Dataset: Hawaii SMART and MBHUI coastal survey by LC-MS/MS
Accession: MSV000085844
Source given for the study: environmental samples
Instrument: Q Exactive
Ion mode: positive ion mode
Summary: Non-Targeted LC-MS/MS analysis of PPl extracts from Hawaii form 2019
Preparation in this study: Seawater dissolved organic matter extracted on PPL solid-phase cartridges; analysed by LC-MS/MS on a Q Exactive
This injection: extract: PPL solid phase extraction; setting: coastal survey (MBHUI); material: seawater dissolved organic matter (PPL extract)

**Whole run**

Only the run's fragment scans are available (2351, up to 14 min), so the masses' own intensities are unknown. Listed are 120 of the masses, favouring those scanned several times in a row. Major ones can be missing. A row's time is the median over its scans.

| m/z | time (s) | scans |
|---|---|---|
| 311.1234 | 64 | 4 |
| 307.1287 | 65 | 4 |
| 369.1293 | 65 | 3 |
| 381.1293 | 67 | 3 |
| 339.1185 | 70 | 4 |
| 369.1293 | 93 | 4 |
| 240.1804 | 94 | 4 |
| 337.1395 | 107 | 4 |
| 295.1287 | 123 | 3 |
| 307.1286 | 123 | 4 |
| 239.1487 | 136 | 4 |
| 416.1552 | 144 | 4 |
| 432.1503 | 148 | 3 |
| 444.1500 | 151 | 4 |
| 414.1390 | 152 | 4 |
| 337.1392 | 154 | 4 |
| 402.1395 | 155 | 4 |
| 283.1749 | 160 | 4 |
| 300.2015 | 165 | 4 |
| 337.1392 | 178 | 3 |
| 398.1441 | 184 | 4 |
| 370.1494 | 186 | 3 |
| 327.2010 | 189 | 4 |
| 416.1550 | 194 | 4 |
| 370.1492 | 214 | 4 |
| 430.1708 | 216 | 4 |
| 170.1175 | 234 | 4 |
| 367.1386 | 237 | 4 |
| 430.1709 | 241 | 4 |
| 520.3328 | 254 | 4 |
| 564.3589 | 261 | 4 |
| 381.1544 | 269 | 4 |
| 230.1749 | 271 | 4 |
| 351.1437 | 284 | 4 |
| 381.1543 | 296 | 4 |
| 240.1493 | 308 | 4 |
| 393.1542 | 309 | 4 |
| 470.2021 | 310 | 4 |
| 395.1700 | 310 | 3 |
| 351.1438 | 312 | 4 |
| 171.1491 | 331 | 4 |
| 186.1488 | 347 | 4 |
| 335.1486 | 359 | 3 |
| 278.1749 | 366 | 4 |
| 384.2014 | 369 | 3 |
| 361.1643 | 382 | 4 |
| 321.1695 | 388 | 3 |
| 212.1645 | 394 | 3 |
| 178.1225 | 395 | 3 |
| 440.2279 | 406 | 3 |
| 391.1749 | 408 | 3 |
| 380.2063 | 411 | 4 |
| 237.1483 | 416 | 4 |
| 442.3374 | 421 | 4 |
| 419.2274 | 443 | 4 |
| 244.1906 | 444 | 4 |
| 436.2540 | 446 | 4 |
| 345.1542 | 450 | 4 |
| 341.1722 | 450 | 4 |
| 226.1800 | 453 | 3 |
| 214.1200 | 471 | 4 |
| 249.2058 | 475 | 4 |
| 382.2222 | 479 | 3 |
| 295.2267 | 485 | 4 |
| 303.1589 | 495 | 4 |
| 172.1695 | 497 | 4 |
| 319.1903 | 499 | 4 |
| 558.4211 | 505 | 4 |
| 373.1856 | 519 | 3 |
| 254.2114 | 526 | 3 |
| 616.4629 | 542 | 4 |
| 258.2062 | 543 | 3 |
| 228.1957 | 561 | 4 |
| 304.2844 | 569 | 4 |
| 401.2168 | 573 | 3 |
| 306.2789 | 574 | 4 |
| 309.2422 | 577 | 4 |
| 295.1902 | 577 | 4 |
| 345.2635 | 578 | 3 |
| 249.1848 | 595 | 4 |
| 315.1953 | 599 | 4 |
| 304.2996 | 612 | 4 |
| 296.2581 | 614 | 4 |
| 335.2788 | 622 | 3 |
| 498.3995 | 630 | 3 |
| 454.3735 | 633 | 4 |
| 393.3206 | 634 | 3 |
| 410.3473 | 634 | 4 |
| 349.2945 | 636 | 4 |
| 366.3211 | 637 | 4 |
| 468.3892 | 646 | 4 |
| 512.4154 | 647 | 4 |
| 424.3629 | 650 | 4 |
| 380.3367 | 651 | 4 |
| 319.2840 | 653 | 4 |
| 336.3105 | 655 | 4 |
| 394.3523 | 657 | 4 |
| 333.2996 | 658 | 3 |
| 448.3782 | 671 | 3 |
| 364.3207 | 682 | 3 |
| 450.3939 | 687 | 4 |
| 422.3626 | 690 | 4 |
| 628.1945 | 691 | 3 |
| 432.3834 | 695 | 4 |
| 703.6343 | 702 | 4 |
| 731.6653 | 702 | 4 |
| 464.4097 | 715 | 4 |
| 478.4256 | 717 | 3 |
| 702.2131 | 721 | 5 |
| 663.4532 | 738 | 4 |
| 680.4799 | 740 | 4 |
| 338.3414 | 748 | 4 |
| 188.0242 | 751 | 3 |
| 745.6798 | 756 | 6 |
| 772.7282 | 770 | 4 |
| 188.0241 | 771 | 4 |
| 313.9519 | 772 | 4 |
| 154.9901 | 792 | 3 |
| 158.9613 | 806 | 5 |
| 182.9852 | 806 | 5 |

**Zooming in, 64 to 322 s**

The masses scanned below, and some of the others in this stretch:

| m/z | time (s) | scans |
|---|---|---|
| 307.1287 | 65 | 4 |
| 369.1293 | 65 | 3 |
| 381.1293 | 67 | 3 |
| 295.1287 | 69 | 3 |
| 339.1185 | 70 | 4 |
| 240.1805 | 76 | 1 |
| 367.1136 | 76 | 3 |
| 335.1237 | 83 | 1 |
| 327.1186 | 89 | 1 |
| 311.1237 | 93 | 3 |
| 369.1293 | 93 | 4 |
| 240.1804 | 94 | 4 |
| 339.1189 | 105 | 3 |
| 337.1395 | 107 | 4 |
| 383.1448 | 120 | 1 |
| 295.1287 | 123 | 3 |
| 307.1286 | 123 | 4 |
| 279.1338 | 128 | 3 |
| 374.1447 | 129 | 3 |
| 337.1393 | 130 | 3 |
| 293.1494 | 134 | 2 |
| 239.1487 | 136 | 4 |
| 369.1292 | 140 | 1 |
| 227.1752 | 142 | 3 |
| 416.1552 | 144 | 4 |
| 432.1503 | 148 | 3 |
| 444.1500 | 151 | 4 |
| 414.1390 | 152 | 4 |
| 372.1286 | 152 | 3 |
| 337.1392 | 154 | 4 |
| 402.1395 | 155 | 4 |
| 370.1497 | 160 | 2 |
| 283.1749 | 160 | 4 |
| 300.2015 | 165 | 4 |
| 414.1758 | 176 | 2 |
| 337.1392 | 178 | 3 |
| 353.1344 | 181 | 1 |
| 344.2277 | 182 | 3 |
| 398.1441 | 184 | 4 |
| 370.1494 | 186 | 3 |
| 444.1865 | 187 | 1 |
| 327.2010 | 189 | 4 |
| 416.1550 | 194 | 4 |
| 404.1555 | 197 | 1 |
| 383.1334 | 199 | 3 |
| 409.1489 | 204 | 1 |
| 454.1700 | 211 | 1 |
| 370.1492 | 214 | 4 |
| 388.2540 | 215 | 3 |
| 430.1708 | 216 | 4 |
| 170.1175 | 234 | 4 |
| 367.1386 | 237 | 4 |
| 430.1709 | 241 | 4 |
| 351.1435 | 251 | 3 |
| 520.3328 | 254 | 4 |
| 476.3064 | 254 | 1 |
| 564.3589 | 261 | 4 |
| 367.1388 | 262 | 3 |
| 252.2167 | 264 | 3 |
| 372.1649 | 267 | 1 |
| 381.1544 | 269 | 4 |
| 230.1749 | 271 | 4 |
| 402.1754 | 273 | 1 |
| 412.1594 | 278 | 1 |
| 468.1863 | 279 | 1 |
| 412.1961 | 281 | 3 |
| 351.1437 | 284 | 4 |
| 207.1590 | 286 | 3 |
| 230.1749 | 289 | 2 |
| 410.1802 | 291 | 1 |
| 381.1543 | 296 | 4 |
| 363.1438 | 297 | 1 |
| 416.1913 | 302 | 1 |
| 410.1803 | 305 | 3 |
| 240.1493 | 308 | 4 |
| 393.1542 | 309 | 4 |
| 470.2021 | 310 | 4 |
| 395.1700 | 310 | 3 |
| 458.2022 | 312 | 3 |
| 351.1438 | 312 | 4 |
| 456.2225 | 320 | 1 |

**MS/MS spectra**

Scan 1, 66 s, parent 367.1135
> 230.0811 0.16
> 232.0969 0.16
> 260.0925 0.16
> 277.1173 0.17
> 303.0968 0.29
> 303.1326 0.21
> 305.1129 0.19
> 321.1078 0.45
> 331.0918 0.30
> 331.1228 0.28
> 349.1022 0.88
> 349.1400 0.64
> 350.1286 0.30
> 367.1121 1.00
Not annotated.

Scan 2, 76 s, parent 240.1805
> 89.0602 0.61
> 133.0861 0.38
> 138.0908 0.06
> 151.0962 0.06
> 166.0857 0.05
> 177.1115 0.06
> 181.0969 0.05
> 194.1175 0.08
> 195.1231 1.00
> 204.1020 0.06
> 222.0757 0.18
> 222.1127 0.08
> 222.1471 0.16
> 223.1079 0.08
Losses from the precursor: C2H7N to 195.1231. Tentatively 3,6,9,12-Tetraoxatetradecan-1-ol, CCOCCOCCOCCOCCO (C10H22O5, [M+NH4]+). Class: Organooxygen compounds. A better scan would help confirm this.
Chance of each structure for C10H22O5 [M+NH4]+:
68% 3,6,9,12-Tetraoxatetradecan-1-ol, CCOCCOCCOCCOCCO
32% other

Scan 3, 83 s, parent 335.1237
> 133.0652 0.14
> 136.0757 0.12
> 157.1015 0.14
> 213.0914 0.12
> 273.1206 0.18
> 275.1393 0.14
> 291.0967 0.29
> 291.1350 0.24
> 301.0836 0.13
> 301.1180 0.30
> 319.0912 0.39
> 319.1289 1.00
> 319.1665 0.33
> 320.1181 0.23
Losses from the precursor: CO2 to 291.1350. Tentative composition C16H19N2O6+. This ion alone may not settle the call.

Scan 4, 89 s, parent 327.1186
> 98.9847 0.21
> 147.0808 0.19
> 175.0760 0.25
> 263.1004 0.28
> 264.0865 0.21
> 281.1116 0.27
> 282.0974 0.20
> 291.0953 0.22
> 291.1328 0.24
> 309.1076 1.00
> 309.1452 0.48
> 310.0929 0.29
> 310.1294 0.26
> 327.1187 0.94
Losses from the precursor: NH3 to 310.0929, CH3NO to 282.0974. The ion is C14H19N2O7+.

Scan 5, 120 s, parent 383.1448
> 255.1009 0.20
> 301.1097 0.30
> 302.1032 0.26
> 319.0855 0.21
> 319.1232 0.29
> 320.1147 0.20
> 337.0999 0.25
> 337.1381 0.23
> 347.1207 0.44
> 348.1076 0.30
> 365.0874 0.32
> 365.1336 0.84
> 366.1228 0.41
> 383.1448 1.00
Unknown.

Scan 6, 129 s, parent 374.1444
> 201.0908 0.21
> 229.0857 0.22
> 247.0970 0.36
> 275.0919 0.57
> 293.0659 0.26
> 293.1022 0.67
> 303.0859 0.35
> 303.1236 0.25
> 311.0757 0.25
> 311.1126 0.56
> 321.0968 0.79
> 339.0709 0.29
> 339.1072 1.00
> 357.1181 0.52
Losses from the precursor: NH3 to 357.1181. Ion C16H24NO9+, likely [M+NH4]+ of C16H20O9; structure open.

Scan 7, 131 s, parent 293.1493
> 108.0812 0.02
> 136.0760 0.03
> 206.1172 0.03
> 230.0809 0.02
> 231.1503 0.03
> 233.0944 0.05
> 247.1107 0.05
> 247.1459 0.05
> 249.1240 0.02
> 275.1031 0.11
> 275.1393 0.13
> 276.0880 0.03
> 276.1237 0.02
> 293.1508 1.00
Losses from the precursor: NH3 to 276.1237, H2O to 275.1393, CH2O2 to 247.1459. The ion is C15H21N2O4+. A better scan would help confirm this.

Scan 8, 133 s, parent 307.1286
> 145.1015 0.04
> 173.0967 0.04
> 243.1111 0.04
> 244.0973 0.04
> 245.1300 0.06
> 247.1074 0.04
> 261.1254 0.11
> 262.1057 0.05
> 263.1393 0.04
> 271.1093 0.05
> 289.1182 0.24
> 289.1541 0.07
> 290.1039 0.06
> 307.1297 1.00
Losses from the precursor: NH3 to 290.1039, H2O to 289.1182, 2 H2O to 271.1093, C2H4O2 to 247.1074. The ion is C15H19N2O5+.

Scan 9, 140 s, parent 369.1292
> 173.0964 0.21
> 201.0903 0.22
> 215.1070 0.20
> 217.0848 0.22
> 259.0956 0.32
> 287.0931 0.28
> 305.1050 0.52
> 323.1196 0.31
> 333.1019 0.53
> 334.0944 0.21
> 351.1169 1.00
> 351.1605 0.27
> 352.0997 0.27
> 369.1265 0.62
Losses from the precursor: H2O + NH3 to 334.0944.

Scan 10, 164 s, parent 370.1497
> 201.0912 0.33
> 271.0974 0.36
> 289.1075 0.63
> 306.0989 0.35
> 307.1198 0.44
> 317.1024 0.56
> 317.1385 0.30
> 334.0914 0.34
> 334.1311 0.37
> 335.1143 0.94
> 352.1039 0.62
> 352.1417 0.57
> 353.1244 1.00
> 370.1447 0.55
Losses from the precursor: NH3 to 353.1244, H2O to 352.1417, H2O + NH3 to 335.1143, 2 H2O to 334.1311. Formula candidates: C17H24NO8+, score 0.92.

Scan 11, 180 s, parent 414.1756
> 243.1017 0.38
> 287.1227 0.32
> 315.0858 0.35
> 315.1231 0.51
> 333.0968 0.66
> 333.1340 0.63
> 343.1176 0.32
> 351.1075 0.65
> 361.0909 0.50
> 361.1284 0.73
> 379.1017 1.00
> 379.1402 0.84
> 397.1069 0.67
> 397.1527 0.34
Losses from the precursor: H2O + NH3 to 379.1402. The ion is C19H28NO9+.

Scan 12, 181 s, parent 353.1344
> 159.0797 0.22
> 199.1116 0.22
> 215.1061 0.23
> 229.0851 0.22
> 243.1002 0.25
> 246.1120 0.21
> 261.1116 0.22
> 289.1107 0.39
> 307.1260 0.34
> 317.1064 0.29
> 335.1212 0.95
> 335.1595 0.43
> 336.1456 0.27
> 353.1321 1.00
Tentative composition C16H21N2O7+. This spectrum alone may not be enough to confirm it.

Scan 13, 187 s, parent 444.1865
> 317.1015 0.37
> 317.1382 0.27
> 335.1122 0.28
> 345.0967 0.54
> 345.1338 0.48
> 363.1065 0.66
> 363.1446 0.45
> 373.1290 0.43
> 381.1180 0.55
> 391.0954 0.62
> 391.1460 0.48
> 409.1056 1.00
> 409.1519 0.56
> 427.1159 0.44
Losses from the precursor: H2O + NH3 to 409.1519. Fragment formulas: 373.1290 C20H21O7+, 363.1446 C19H23O7+, 345.1338 C19H21O6+. Ion C20H30NO10+, likely [M+NH4]+ of C20H26O10; structure open.

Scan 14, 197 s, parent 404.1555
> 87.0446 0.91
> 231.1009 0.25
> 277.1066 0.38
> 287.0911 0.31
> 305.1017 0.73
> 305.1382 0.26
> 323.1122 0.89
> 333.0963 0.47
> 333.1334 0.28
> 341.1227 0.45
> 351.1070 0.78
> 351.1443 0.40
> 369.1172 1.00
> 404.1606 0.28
Ion C17H26NO10+, likely [M+NH4]+ of C17H22O10; structure open.

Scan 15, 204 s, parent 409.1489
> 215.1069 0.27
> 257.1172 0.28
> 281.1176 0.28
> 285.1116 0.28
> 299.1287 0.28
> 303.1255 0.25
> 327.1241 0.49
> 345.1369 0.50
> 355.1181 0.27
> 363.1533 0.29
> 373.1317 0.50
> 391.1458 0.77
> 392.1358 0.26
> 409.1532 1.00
Losses from the precursor: 3 H2O to 355.1181.

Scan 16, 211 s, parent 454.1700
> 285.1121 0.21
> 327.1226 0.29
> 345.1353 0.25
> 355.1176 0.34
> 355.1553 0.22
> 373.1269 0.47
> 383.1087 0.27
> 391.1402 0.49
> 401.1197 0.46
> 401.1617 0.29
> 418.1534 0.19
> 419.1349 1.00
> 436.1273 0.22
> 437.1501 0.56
Losses from the precursor: H2O + NH3 to 419.1349.

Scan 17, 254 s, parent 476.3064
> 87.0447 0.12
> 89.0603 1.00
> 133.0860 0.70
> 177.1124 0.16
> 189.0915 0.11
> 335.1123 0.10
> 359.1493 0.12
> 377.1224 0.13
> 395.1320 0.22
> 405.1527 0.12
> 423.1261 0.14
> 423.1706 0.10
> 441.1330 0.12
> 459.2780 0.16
[M+NH4]+ of C20H42O11, probably decaethylene glycol, OCCOCCOCCOCCOCCOCCOCCOCCOCCOCCO.
Chance of each structure for C20H42O11 [M+NH4]+:
85% decaethylene glycol, OCCOCCOCCOCCOCCOCCOCCOCCOCCOCCO
15% other

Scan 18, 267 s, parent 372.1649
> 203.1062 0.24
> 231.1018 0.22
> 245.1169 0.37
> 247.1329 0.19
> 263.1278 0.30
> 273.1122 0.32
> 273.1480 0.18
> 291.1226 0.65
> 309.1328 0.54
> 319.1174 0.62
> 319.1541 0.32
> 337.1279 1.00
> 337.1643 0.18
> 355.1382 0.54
Ion C17H26NO8+, likely [M+NH4]+ of C17H22O8; structure open.

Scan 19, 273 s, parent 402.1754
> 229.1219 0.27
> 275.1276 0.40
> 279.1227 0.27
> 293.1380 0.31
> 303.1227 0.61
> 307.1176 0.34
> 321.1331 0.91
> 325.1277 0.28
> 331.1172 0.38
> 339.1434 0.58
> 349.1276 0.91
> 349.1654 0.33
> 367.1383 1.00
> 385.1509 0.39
Losses from the precursor: NH3 to 385.1509. Ion C18H28NO9+, likely [M+NH4]+ of C18H24O9; structure open.

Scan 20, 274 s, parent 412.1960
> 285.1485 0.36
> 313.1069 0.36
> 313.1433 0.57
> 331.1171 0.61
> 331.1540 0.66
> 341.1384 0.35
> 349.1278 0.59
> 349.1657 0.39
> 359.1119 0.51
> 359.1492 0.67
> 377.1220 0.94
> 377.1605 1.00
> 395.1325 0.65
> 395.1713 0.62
Losses from the precursor: NH3 to 395.1713, H2O + NH3 to 377.1605. Assigned ions: 395.1713 C20H27O8+, 377.1605 C20H25O7+, 359.1492 C20H23O6+. Ion C20H30NO8+, likely [M+NH4]+ of C20H26O8; structure open.

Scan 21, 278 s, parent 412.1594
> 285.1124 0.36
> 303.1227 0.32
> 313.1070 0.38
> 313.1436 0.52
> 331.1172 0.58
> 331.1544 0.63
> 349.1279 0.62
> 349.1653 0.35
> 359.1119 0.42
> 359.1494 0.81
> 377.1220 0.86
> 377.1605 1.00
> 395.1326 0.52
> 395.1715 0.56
Ion C19H26NO9+, likely [M+NH4]+ of C19H22O9; structure open.

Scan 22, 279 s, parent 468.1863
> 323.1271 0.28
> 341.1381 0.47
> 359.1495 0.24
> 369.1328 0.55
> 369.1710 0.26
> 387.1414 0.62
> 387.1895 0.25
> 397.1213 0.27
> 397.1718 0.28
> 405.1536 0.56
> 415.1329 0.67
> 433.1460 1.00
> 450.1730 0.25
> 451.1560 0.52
Ion C22H30NO10+, likely [M+NH4]+ of C22H26O10; structure open.

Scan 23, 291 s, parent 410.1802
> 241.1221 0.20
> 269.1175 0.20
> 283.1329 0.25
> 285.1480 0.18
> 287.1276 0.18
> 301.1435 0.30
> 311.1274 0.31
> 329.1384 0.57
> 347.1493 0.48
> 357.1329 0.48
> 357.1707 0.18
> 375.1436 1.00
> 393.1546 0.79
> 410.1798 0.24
Losses from the precursor: NH3 to 393.1546, H2O + NH3 to 375.1436. Fragment formulas: 393.1546 C20H25O8+, 347.1493 C19H23O6+, 329.1384 C19H21O5+, 301.1435 C18H21O4+. Ion C20H28NO8+, likely [M+NH4]+ of C20H24O8; structure open.

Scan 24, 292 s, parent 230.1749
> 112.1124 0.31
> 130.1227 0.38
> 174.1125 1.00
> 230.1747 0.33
Losses from the precursor: C4H8 to 174.1125. [M+H]+ of C12H23NO3, probably Icaridin, CCC(C)OC(=O)N1CCCCC1CCO. Class: Piperidines.
Chance of each structure for C12H23NO3 [M+H]+:
81% Icaridin, CCC(C)OC(=O)N1CCCCC1CCO
19% other

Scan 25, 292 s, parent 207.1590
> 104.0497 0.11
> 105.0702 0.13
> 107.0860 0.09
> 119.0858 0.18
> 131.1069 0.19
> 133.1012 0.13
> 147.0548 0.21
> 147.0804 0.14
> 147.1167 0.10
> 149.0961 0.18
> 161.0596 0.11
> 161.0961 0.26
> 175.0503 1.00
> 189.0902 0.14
Tentative composition C10H23O4+. Much of the strong signal is not assigned to this ion.

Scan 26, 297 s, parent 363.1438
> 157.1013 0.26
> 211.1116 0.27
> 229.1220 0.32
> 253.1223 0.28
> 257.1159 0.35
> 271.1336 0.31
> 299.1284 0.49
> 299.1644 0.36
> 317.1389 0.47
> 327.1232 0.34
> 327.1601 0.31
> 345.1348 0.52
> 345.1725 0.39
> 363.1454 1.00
Losses from the precursor: H2O to 345.1348, 2 H2O to 327.1232, CH2O2 to 317.1389, CH2O2 + H2O to 299.1284. Ion C19H23O7+, likely [M+H]+ of C19H22O7; structure open.

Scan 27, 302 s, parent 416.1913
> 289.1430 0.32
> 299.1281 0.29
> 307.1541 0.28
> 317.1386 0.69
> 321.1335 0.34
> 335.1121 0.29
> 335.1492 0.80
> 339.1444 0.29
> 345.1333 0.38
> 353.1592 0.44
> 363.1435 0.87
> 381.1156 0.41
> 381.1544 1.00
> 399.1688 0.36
Fragments: 345.1333 C19H21O6+, 335.1492 C18H23O6+, 321.1335 C17H21O6+, 317.1386 C18H21O5+. Ion C19H30NO9+, likely [M+NH4]+ of C19H26O9; structure open.

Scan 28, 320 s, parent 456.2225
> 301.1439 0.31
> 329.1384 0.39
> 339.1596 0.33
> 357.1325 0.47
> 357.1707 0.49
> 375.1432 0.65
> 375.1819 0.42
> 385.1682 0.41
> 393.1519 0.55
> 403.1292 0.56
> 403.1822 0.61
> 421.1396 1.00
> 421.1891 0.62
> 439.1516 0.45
No annotation.

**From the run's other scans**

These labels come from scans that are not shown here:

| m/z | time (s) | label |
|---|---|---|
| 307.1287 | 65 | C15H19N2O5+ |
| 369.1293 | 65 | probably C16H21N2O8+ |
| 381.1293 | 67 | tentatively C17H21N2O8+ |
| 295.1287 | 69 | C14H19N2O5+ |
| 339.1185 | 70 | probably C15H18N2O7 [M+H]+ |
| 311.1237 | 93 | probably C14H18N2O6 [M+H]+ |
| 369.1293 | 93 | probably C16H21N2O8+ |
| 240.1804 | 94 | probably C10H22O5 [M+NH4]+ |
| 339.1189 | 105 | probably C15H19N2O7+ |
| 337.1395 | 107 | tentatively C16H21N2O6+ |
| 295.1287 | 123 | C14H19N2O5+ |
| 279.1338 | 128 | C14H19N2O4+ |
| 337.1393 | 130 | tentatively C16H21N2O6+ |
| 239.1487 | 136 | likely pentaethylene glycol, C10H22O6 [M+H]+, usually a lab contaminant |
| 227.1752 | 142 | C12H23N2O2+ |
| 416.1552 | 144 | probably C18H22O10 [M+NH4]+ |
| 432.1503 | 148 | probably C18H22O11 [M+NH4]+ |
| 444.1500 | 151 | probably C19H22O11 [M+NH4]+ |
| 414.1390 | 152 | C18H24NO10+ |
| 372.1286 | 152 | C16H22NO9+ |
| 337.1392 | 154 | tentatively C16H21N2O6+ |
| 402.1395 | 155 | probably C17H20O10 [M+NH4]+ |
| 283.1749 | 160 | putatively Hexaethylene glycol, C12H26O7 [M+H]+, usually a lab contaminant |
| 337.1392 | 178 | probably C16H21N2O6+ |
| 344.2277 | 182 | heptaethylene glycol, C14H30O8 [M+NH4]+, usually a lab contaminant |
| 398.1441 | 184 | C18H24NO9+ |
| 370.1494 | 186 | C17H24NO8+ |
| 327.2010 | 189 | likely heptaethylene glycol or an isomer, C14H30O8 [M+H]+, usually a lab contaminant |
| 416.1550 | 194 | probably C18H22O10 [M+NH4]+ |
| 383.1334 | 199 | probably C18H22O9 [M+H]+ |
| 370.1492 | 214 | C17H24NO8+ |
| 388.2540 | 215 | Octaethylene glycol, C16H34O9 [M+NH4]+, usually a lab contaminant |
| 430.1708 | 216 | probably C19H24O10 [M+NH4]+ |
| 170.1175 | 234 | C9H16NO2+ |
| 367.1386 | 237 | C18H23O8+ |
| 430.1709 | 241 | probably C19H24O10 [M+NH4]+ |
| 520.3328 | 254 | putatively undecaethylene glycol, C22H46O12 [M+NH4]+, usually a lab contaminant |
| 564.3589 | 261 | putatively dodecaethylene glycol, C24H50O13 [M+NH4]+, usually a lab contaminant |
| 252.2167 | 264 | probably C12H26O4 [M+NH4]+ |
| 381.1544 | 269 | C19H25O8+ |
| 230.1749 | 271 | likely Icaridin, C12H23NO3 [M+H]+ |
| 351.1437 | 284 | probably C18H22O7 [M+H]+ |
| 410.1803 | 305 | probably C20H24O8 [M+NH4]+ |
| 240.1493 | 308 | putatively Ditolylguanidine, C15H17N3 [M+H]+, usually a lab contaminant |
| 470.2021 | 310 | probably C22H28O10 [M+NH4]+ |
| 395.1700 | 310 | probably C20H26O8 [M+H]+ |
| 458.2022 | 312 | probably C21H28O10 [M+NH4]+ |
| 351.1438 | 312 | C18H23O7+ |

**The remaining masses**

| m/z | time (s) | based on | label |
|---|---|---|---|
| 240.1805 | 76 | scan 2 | tentatively 3,6,9,12-Tetraoxatetradecan-1-ol, C10H22O5 [M+NH4]+, usually a lab contaminant |
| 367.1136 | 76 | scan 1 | not assigned |
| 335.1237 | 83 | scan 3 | tentatively C16H19N2O6+ |
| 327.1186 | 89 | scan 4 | C14H19N2O7+ |
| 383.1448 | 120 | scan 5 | not assigned |
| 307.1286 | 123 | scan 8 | C15H19N2O5+ |
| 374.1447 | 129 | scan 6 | probably C16H20O9 [M+NH4]+ |
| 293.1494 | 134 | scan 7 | probably C15H21N2O4+ |
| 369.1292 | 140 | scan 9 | not assigned |
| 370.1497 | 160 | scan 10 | not assigned |
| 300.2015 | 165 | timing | probably [M+NH4]+ of the molecule that gives 283.1749 (putatively Hexaethylene glycol), usually a lab contaminant |
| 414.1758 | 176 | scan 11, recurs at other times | C19H28NO9+ (perhaps background, or a peak's tail) |
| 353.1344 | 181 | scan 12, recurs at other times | tentatively C16H21N2O7+ (perhaps background, or a peak's tail) |
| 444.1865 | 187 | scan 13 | probably C20H26O10 [M+NH4]+ |
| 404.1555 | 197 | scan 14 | probably C17H22O10 [M+NH4]+ |
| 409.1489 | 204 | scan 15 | not assigned |
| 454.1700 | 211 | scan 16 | not assigned |
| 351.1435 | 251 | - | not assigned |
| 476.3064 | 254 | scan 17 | likely decaethylene glycol, C20H42O11 [M+NH4]+, usually a lab contaminant |
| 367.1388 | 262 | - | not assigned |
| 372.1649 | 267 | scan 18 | probably C17H22O8 [M+NH4]+ |
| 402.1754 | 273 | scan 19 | probably C18H24O9 [M+NH4]+ |
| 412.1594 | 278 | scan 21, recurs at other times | probably C19H22O9 [M+NH4]+ (perhaps background, or a peak's tail) |
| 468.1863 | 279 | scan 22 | probably C22H26O10 [M+NH4]+ |
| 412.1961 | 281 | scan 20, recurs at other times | probably C20H26O8 [M+NH4]+ (perhaps background, or a peak's tail) |
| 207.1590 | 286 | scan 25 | tentatively C10H23O4+ (the spectrum may be mixed) |
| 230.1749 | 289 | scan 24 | likely Icaridin, C12H23NO3 [M+H]+ |
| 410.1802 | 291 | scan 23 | probably C20H24O8 [M+NH4]+ |
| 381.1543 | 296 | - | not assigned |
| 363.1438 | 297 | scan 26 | probably C19H22O7 [M+H]+ |
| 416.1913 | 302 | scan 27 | probably C19H26O9 [M+NH4]+ |
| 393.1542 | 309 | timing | probably [M+H]+ of the molecule that gives 410.1803 (C20H24O8) |
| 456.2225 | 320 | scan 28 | not assigned |

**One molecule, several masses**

- At 160 s, 2 masses probably come from one molecule, putatively Hexaethylene glycol (C12H26O7), usually a lab contaminant: 283.1749 [M+H]+ and 300.2015 [M+NH4]+.
- At 305 s, 2 masses probably come from one molecule, C20H24O8: 410.1803 [M+NH4]+ and 393.1542 [M+H]+.